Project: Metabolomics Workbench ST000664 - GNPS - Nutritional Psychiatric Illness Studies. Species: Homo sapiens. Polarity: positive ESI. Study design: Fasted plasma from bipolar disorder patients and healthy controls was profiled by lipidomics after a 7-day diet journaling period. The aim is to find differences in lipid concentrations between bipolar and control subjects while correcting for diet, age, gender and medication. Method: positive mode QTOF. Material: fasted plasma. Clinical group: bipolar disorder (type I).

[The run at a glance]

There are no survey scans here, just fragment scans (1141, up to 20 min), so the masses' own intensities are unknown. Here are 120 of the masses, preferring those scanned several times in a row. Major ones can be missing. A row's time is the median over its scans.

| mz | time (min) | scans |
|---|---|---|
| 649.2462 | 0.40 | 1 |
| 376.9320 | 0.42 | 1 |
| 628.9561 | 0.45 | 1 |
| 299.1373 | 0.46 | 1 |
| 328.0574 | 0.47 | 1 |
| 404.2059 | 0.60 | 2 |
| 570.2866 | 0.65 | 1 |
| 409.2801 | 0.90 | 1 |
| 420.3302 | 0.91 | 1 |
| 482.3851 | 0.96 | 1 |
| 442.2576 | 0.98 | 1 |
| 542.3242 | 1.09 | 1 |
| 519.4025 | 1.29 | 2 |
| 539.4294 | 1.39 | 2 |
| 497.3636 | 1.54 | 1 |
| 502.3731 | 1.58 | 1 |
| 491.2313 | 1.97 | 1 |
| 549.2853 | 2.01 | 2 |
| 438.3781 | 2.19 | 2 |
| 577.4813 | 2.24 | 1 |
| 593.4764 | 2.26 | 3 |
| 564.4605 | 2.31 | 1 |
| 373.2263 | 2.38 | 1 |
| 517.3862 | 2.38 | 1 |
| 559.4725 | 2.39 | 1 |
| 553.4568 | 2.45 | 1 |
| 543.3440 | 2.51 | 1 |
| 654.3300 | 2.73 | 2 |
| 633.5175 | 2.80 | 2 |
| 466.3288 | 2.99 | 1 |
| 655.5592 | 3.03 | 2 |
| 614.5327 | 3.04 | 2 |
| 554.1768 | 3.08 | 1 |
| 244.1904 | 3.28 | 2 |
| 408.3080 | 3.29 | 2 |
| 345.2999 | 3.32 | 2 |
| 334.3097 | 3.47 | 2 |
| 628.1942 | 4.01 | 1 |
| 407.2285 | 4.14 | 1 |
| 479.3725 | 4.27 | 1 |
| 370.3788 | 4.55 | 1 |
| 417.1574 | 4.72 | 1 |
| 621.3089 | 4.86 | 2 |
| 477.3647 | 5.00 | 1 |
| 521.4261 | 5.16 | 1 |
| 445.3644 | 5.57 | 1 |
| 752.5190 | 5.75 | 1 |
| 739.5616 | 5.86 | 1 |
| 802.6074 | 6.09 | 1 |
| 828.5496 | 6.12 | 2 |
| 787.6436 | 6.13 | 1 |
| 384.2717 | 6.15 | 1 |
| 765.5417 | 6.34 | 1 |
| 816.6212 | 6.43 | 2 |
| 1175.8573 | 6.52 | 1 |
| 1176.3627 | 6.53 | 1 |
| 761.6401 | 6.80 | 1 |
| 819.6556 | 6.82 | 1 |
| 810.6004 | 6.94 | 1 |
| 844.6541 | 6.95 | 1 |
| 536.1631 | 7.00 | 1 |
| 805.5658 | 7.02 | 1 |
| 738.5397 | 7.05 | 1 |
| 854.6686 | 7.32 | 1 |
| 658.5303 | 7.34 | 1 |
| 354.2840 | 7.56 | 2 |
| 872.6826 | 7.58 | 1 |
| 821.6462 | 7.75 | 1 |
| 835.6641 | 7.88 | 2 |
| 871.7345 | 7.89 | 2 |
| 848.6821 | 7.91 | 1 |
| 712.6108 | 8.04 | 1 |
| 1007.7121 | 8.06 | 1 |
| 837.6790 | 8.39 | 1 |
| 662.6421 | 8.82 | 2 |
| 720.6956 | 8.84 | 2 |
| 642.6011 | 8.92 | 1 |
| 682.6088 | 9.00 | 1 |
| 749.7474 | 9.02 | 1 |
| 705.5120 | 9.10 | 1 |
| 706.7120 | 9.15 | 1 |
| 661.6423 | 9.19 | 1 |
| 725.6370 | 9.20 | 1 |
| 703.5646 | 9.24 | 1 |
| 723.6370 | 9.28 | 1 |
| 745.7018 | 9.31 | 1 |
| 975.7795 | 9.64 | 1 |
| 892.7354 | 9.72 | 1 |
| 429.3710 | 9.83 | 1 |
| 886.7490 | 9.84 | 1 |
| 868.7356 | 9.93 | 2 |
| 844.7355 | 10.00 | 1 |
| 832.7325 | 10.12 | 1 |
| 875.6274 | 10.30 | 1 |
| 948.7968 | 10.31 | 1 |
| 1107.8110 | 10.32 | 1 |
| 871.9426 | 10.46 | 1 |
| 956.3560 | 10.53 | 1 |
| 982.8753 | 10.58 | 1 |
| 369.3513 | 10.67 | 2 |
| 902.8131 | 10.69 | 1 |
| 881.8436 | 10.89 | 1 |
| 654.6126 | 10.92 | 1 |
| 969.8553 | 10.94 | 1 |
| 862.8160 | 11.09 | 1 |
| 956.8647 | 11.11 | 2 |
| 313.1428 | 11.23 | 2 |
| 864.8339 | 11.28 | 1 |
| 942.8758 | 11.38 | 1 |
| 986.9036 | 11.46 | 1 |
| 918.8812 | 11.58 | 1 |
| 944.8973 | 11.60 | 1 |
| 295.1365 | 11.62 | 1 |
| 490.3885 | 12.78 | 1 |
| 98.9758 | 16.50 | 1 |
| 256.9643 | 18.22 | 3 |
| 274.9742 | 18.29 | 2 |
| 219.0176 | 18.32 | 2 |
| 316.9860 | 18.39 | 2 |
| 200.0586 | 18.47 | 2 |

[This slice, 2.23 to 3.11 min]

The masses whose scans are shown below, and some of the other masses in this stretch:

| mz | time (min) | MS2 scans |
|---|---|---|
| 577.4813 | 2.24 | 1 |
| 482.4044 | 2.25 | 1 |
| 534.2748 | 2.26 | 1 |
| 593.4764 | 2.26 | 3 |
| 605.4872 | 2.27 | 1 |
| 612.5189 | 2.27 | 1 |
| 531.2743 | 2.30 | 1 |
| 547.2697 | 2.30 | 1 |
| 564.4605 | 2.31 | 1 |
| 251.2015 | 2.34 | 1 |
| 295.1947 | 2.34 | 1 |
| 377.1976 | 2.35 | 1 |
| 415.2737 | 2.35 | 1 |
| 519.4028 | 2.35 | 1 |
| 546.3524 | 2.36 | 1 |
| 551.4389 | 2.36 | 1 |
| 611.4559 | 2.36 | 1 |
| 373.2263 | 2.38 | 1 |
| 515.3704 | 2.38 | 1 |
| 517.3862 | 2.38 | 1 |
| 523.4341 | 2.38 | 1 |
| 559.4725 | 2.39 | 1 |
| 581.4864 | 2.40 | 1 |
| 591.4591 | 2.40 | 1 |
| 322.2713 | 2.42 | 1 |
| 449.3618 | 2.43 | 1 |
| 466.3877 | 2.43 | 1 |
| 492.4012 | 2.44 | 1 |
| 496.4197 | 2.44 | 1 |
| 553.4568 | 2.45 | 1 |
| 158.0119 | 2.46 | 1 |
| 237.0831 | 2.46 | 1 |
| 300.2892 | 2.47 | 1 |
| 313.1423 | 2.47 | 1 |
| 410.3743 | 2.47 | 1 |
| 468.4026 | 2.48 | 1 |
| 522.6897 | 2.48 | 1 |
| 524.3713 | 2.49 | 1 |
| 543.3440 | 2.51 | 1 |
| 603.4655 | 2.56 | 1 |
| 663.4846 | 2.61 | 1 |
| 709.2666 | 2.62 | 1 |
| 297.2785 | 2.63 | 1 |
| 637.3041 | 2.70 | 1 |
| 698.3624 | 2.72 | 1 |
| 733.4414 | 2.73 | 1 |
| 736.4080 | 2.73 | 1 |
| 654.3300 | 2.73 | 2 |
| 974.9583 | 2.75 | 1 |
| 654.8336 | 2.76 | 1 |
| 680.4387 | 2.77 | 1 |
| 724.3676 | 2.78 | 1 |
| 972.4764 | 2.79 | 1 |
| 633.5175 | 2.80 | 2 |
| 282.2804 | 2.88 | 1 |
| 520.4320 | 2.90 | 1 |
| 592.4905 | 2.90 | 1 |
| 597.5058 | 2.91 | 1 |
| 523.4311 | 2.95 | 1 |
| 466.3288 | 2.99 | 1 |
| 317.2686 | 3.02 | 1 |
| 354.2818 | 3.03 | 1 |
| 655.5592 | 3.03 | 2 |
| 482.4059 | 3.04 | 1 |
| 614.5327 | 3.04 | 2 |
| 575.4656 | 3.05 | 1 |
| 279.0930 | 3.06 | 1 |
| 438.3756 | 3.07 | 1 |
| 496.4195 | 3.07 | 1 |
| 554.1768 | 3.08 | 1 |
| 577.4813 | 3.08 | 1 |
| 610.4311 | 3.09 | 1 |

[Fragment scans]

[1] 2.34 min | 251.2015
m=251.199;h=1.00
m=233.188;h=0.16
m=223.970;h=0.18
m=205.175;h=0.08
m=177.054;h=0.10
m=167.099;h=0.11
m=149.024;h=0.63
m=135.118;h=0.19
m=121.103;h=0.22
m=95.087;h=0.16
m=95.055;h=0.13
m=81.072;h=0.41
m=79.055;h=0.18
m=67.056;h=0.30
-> Best ion formula, uncertain: C16H27O2+. This spectrum alone may not be enough to confirm it.

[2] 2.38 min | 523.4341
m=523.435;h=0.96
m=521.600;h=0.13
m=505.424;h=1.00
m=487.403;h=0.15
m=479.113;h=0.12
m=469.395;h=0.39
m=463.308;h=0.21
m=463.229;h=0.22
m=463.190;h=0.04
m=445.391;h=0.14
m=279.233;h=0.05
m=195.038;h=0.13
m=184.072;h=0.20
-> Best ion formula, uncertain: C32H59O5+.

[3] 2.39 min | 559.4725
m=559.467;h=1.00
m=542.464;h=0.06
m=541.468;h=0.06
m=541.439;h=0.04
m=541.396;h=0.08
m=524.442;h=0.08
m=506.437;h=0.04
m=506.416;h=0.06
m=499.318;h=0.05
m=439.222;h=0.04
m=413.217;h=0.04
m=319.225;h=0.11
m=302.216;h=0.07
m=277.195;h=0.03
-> Precursor loses H2O to 541.468, H2O + NH3 to 524.442.

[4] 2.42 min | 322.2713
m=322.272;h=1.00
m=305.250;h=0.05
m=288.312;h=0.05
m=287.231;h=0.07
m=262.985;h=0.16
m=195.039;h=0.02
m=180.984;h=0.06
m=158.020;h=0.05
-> Composition C18H37NNaO2+; not identified further. This ion alone may not settle the call.

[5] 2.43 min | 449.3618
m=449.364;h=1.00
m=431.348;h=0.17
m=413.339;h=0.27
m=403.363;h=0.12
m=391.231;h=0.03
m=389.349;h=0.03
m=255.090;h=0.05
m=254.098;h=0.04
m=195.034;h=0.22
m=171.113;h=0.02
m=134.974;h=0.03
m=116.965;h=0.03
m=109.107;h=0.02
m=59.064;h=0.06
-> Composition C28H49O4+; not identified further. This ion alone may not settle the call.

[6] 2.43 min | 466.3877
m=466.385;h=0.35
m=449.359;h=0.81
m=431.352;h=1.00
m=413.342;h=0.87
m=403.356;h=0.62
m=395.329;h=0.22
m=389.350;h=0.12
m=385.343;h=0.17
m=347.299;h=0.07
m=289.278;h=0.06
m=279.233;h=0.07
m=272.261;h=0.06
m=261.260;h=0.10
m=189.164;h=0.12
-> A weak lead: FA 28:4;O2, C28H48O4, [M+NH4]+.
Assigned peaks:
  189.164: C14H21+
  261.260: C19H33+
  272.261: C16H34NO2+
  279.233: C18H31O2+
  395.329: C28H43O+
  403.356: C27H47O2+ (loss of CH5NO2)
  413.342: C28H45O2+ (loss of 2 H2O + NH3)
  431.352: C28H47O3+ (loss of H2O + NH3)
  466.385: C28H52NO4+ (precursor)

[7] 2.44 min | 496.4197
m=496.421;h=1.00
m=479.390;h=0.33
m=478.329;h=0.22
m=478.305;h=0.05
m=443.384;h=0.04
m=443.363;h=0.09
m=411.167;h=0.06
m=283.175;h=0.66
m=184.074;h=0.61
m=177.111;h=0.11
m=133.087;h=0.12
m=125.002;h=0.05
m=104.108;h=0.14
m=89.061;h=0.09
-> Low-mass fragments fit 104.108 C5H14NO+, 89.061 C4H9O2+.

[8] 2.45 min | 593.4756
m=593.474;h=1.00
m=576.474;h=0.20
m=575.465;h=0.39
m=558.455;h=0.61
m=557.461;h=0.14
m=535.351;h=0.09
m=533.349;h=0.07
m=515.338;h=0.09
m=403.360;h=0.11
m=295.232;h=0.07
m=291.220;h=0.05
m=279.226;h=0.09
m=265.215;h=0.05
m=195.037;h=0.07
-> Best ion formula, uncertain: C36H65O6+. This scan alone may not settle the call.

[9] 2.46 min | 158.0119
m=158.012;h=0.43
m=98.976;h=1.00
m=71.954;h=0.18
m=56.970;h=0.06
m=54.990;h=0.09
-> Likely inorganic or metal-containing ion.

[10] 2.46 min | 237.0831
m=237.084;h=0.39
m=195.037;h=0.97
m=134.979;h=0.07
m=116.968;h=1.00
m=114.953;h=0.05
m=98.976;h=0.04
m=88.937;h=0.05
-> Likely inorganic or metal-containing ion.

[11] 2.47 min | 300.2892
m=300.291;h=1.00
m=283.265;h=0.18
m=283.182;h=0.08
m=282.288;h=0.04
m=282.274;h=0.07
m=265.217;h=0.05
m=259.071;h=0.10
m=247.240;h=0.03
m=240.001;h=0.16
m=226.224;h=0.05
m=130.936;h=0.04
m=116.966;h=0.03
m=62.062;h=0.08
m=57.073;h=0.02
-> Composition C18H38NO2+; not identified further.

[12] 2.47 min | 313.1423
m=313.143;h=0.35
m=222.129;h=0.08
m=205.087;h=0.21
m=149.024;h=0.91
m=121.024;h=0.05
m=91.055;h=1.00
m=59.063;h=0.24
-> Likely Benzyl butyl phthalate, CCCCOC(=O)c1ccccc1C(=O)OCc1ccccc1 or a close isomer (C19H20O4, [M+H]+). Likely class: Benzene and substituted derivatives.
Assigned peaks:
  91.055: C7H7+
  149.024: C8H5O3+
  205.087: C12H13O3+
  313.143: C19H21O4+ (precursor)
Possible structures for C19H20O4 [M+H]+ (probability):
  46% Benzyl butyl phthalate, CCCCOC(=O)c1ccccc1C(=O)OCc1ccccc1
  54% other

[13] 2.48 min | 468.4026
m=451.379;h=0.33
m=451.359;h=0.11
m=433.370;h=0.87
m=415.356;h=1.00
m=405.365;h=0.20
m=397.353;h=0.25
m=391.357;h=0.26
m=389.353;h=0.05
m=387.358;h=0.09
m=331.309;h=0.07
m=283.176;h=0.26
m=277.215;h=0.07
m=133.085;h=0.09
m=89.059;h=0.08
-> Precursor loses NH3 to 451.379, H2O + NH3 to 433.370. Candidate ion formulas, none certain: C28H54NO4+, score 0.80. Under C28H54NO4+: assigned product ions: 451.379 C28H51O4+, 433.370 C28H49O3+, 415.356 C28H47O2+, 391.357 C26H47O2+.

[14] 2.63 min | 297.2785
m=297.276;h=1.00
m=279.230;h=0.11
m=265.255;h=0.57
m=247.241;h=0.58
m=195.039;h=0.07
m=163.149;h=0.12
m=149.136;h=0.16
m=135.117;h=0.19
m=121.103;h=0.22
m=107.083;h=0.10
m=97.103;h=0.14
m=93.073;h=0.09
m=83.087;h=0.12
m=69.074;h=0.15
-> Precursor loses CH4O to 265.255. Candidate ion formulas, none certain: C19H37O2+, score 0.76. The first would be C19H36O2 as [M+H]+. Under C19H37O2+: fragment formulas: 265.255 C18H33O+, 247.241 C18H31+, 163.149 C12H19+, 135.117 C10H15+, 121.103 C9H13+, 83.087 C6H11+.

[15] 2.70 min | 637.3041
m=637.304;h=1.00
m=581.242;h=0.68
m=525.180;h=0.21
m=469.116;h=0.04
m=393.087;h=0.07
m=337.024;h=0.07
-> Best ion formula, uncertain: C33H51O8P2+. This ion alone may not settle the call.
Assigned peaks:
  393.087: C15H23O8P2+
  469.116: C21H27O8P2+
  525.180: C25H35O8P2+
  581.242: C29H43O8P2+ (loss of C4H8)
  637.304: C33H51O8P2+ (precursor)

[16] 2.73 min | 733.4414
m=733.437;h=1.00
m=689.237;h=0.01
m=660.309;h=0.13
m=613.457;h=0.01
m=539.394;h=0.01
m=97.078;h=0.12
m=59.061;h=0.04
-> Low-mass fragments fit 97.078 C5H9N2+, 59.061 C2H7N2+.

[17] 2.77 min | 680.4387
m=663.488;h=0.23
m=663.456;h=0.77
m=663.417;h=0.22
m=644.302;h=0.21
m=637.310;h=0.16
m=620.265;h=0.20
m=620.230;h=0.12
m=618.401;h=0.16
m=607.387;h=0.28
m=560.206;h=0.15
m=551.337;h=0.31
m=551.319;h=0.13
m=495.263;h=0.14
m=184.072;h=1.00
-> Precursor loses NH3 to 663.417.

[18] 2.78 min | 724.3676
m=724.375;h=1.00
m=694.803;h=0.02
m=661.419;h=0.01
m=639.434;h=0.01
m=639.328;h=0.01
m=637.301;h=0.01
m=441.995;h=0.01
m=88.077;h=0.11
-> Low-mass fragments fit 88.077 C4H10NO+. Candidate ion formulas, none certain: C40H54NO11+, score 0.14.

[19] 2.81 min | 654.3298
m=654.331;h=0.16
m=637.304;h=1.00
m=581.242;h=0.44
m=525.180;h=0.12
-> Best ion formula, uncertain: C33H54NO8P2+.
Assigned peaks:
  525.180: C25H35O8P2+
  581.242: C29H43O8P2+ (loss of C4H11N)
  637.304: C33H51O8P2+ (loss of NH3)
  654.331: C33H54NO8P2+ (precursor)
Possible structures for C33H50O8P2 [M+NH4]+ (probability):
  38% CC(C)(C)c1ccc(OP2(=O)OCC3(CO2)COP(=O)(Oc2ccc(C(C)(C)C)cc2C(C)(C)C)OC3)c(C(C)(C)C)c1
  62% other

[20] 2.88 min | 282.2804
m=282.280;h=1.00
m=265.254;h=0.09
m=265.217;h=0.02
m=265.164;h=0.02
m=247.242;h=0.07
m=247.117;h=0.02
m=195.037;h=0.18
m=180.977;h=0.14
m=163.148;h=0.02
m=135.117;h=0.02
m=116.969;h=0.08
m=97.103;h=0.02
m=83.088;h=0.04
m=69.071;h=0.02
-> Best ion formula, uncertain: C18H36NO+.

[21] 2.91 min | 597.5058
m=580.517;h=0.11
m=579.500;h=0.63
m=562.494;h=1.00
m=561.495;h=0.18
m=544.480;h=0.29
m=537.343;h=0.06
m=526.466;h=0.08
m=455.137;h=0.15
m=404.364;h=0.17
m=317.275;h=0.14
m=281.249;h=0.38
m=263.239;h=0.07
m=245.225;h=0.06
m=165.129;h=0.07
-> Best ion formula, uncertain: C36H69O6+.
Assigned peaks:
  165.129: C11H17O+
  263.239: C18H31O+
  281.249: C18H33O2+
  579.500: C36H67O5+ (loss of H2O)

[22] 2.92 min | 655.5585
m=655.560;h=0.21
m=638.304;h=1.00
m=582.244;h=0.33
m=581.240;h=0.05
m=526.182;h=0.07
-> Composition C38H75N2O6+; not identified further. This ion alone may not settle the call. Much of the strong signal is not assigned to this ion.

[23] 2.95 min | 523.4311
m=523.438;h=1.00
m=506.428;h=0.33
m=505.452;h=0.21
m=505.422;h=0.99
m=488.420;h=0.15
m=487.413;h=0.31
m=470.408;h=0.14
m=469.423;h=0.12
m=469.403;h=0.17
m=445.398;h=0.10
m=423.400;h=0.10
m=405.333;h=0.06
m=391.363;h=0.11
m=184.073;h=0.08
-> Precursor loses H2O to 505.422, 2 H2O to 487.413, 3 H2O to 469.403. Candidate ion formulas, none certain: C30H60NaO5+, score 0.12.

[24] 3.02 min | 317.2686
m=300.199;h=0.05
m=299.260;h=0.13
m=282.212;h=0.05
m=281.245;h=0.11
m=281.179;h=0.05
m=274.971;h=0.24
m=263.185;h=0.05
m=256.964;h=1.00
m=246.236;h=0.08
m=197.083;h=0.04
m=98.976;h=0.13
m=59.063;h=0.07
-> C18H37O4+; most likely C18H36O4 as [M+H]+. No structure assigned. Much of the strong signal is not assigned to this ion.

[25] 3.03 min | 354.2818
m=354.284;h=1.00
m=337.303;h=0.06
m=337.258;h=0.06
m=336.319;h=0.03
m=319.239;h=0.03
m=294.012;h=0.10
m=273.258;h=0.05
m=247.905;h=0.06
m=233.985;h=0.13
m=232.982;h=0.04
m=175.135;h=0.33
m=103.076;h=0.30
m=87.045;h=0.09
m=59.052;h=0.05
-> C17H40NO6+; most likely C17H36O6 as [M+NH4]+. No structure assigned. This scan alone may not settle the call.
Assigned peaks:
  87.045: C4H7O2+
  103.076: C5H11O2+
  175.135: C9H19O3+
  337.258: C17H37O6+ (loss of NH3)
  354.284: C17H40NO6+ (precursor)
Possible structures for C17H36O6 [M+NH4]+ (probability):
  15% CCCCOCCOCCOCOCCOCCOCCCC
  85% other

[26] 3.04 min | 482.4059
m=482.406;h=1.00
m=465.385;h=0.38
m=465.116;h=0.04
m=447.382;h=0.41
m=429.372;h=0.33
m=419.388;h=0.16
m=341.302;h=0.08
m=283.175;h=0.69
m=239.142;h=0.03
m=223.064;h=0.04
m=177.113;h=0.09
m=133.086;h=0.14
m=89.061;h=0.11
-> Composition C25H56NO7+; not identified further. This scan alone may not settle the call.

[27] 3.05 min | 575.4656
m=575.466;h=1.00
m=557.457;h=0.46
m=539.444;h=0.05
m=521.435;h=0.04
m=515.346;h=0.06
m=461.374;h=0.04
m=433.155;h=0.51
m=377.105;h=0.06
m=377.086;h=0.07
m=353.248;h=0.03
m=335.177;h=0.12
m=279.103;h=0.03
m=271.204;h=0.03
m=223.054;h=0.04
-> Best ion formula, uncertain: C36H63O5+. This scan alone may not settle the call.

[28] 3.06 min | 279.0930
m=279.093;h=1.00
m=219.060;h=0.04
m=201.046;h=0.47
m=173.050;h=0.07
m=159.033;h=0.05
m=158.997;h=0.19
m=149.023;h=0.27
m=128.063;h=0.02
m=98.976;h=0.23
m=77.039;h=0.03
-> Triphenylphosphine oxide, O=P(c1ccccc1)(c1ccccc1)c1ccccc1 or a close isomer (C18H15OP, [M+H]+).

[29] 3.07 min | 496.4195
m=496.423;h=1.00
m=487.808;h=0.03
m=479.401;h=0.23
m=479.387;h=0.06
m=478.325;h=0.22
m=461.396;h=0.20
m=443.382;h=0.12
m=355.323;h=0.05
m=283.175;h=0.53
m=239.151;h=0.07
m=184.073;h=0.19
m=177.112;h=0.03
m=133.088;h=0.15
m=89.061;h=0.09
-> Low-mass fragments fit 89.061 C4H9O2+.

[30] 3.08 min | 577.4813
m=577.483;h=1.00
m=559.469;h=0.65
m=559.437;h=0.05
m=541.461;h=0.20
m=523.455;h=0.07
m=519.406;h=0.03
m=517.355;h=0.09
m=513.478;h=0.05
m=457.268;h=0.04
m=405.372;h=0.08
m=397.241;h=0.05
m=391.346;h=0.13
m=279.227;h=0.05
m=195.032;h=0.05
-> C36H65O5+; most likely C36H64O5 as [M+H]+. No structure assigned.
Assigned peaks:
  391.346: C22H47O5+
  405.372: C27H49O2+
  519.406: C32H55O5+ (loss of C4H10)
  523.455: C36H59O2+ (loss of 3 H2O)
  541.461: C36H61O3+ (loss of 2 H2O)
  559.469: C36H63O4+ (loss of H2O)
  577.483: C36H65O5+ (precursor)

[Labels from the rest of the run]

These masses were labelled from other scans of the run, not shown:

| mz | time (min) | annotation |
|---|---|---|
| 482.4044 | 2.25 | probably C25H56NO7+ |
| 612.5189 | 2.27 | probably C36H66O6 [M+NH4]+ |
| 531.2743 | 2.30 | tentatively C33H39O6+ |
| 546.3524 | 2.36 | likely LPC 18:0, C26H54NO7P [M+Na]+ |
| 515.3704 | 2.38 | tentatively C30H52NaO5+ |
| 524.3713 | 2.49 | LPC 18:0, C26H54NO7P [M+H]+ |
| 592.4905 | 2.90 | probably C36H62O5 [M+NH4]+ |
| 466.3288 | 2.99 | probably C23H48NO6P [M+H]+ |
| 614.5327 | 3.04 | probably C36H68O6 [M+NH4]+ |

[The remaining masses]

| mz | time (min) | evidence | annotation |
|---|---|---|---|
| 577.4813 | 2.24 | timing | probably [M+H-H2O]+ of the molecule that gives 612.5189 (C36H66O6) |
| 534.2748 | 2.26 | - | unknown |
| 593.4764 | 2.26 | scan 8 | tentatively C36H65O6+ |
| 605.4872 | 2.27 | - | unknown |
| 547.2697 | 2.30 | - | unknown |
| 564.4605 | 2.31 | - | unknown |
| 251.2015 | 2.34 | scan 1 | tentatively C16H27O2+ |
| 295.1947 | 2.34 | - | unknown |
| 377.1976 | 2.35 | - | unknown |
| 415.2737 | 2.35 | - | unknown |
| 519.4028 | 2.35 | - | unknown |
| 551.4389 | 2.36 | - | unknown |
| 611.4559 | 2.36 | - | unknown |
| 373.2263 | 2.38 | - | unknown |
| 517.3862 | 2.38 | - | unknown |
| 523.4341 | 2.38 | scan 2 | tentatively C32H59O5+ |
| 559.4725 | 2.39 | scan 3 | unknown |
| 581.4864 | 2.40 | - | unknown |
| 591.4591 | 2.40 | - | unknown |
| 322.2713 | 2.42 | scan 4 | probably C18H37NNaO2+ |
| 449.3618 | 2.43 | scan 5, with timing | probably [M+H]+ of the molecule that gives 466.3877 (tentatively FA 28:4;O2) |
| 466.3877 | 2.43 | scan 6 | tentatively FA 28:4;O2, C28H48O4 [M+NH4]+ |
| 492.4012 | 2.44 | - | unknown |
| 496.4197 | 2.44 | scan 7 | unknown |
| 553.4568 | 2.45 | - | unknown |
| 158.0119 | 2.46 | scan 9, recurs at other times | probably an inorganic or metal-containing ion (perhaps background, or a peak's tail) |
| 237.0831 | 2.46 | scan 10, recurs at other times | probably an inorganic or metal-containing ion (perhaps background, or a peak's tail) |
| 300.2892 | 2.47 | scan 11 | probably C18H38NO2+ |
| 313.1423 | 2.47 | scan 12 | likely Benzyl butyl phthalate or an isomer, C19H20O4 [M+H]+, usually a lab contaminant |
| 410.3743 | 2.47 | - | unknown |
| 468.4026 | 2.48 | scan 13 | unknown |
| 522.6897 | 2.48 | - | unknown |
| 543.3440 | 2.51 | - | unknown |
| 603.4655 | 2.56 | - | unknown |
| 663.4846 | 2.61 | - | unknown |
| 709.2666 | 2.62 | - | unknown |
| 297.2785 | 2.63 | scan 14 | unknown |
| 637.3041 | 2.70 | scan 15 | tentatively C33H51O8P2+ |
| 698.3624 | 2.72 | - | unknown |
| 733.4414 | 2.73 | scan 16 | unknown |
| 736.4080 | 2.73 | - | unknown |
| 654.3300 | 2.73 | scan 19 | tentatively C33H54NO8P2+ |
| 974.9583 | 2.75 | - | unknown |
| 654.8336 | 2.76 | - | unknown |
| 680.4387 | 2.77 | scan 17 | unknown |
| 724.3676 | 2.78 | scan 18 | unknown |
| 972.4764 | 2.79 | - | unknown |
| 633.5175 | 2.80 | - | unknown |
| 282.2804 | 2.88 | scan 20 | tentatively C18H36NO+ |
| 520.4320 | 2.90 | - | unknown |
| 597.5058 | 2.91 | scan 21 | tentatively C36H69O6+ |
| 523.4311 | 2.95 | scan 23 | unknown |
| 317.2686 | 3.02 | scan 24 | probably C18H36O4 [M+H]+ (the spectrum may be mixed) |
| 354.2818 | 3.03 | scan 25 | probably C17H36O6 [M+NH4]+ |
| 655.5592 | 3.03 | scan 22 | probably C38H75N2O6+ (the spectrum may be mixed) |
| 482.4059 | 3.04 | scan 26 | probably C25H56NO7+ |
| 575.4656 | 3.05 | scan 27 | tentatively C36H63O5+ |
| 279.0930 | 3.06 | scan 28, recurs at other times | likely Triphenylphosphine oxide or an isomer, C18H15OP [M+H]+, usually a lab contaminant (perhaps background, or a peak's tail) |
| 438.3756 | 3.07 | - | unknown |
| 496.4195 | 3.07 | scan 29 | unknown |
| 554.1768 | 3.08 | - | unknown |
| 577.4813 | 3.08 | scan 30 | probably C36H64O5 [M+H]+ |
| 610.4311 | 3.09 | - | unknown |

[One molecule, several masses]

- At 2.27 min, 2 masses probably come from one molecule, C36H66O6: 612.5189 [M+NH4]+ and 577.4813 [M+H-H2O]+.
- At 2.43 min, 2 masses probably come from one molecule, tentatively FA 28:4;O2 (C28H48O4): 466.3877 [M+NH4]+ and 449.3618 [M+H]+.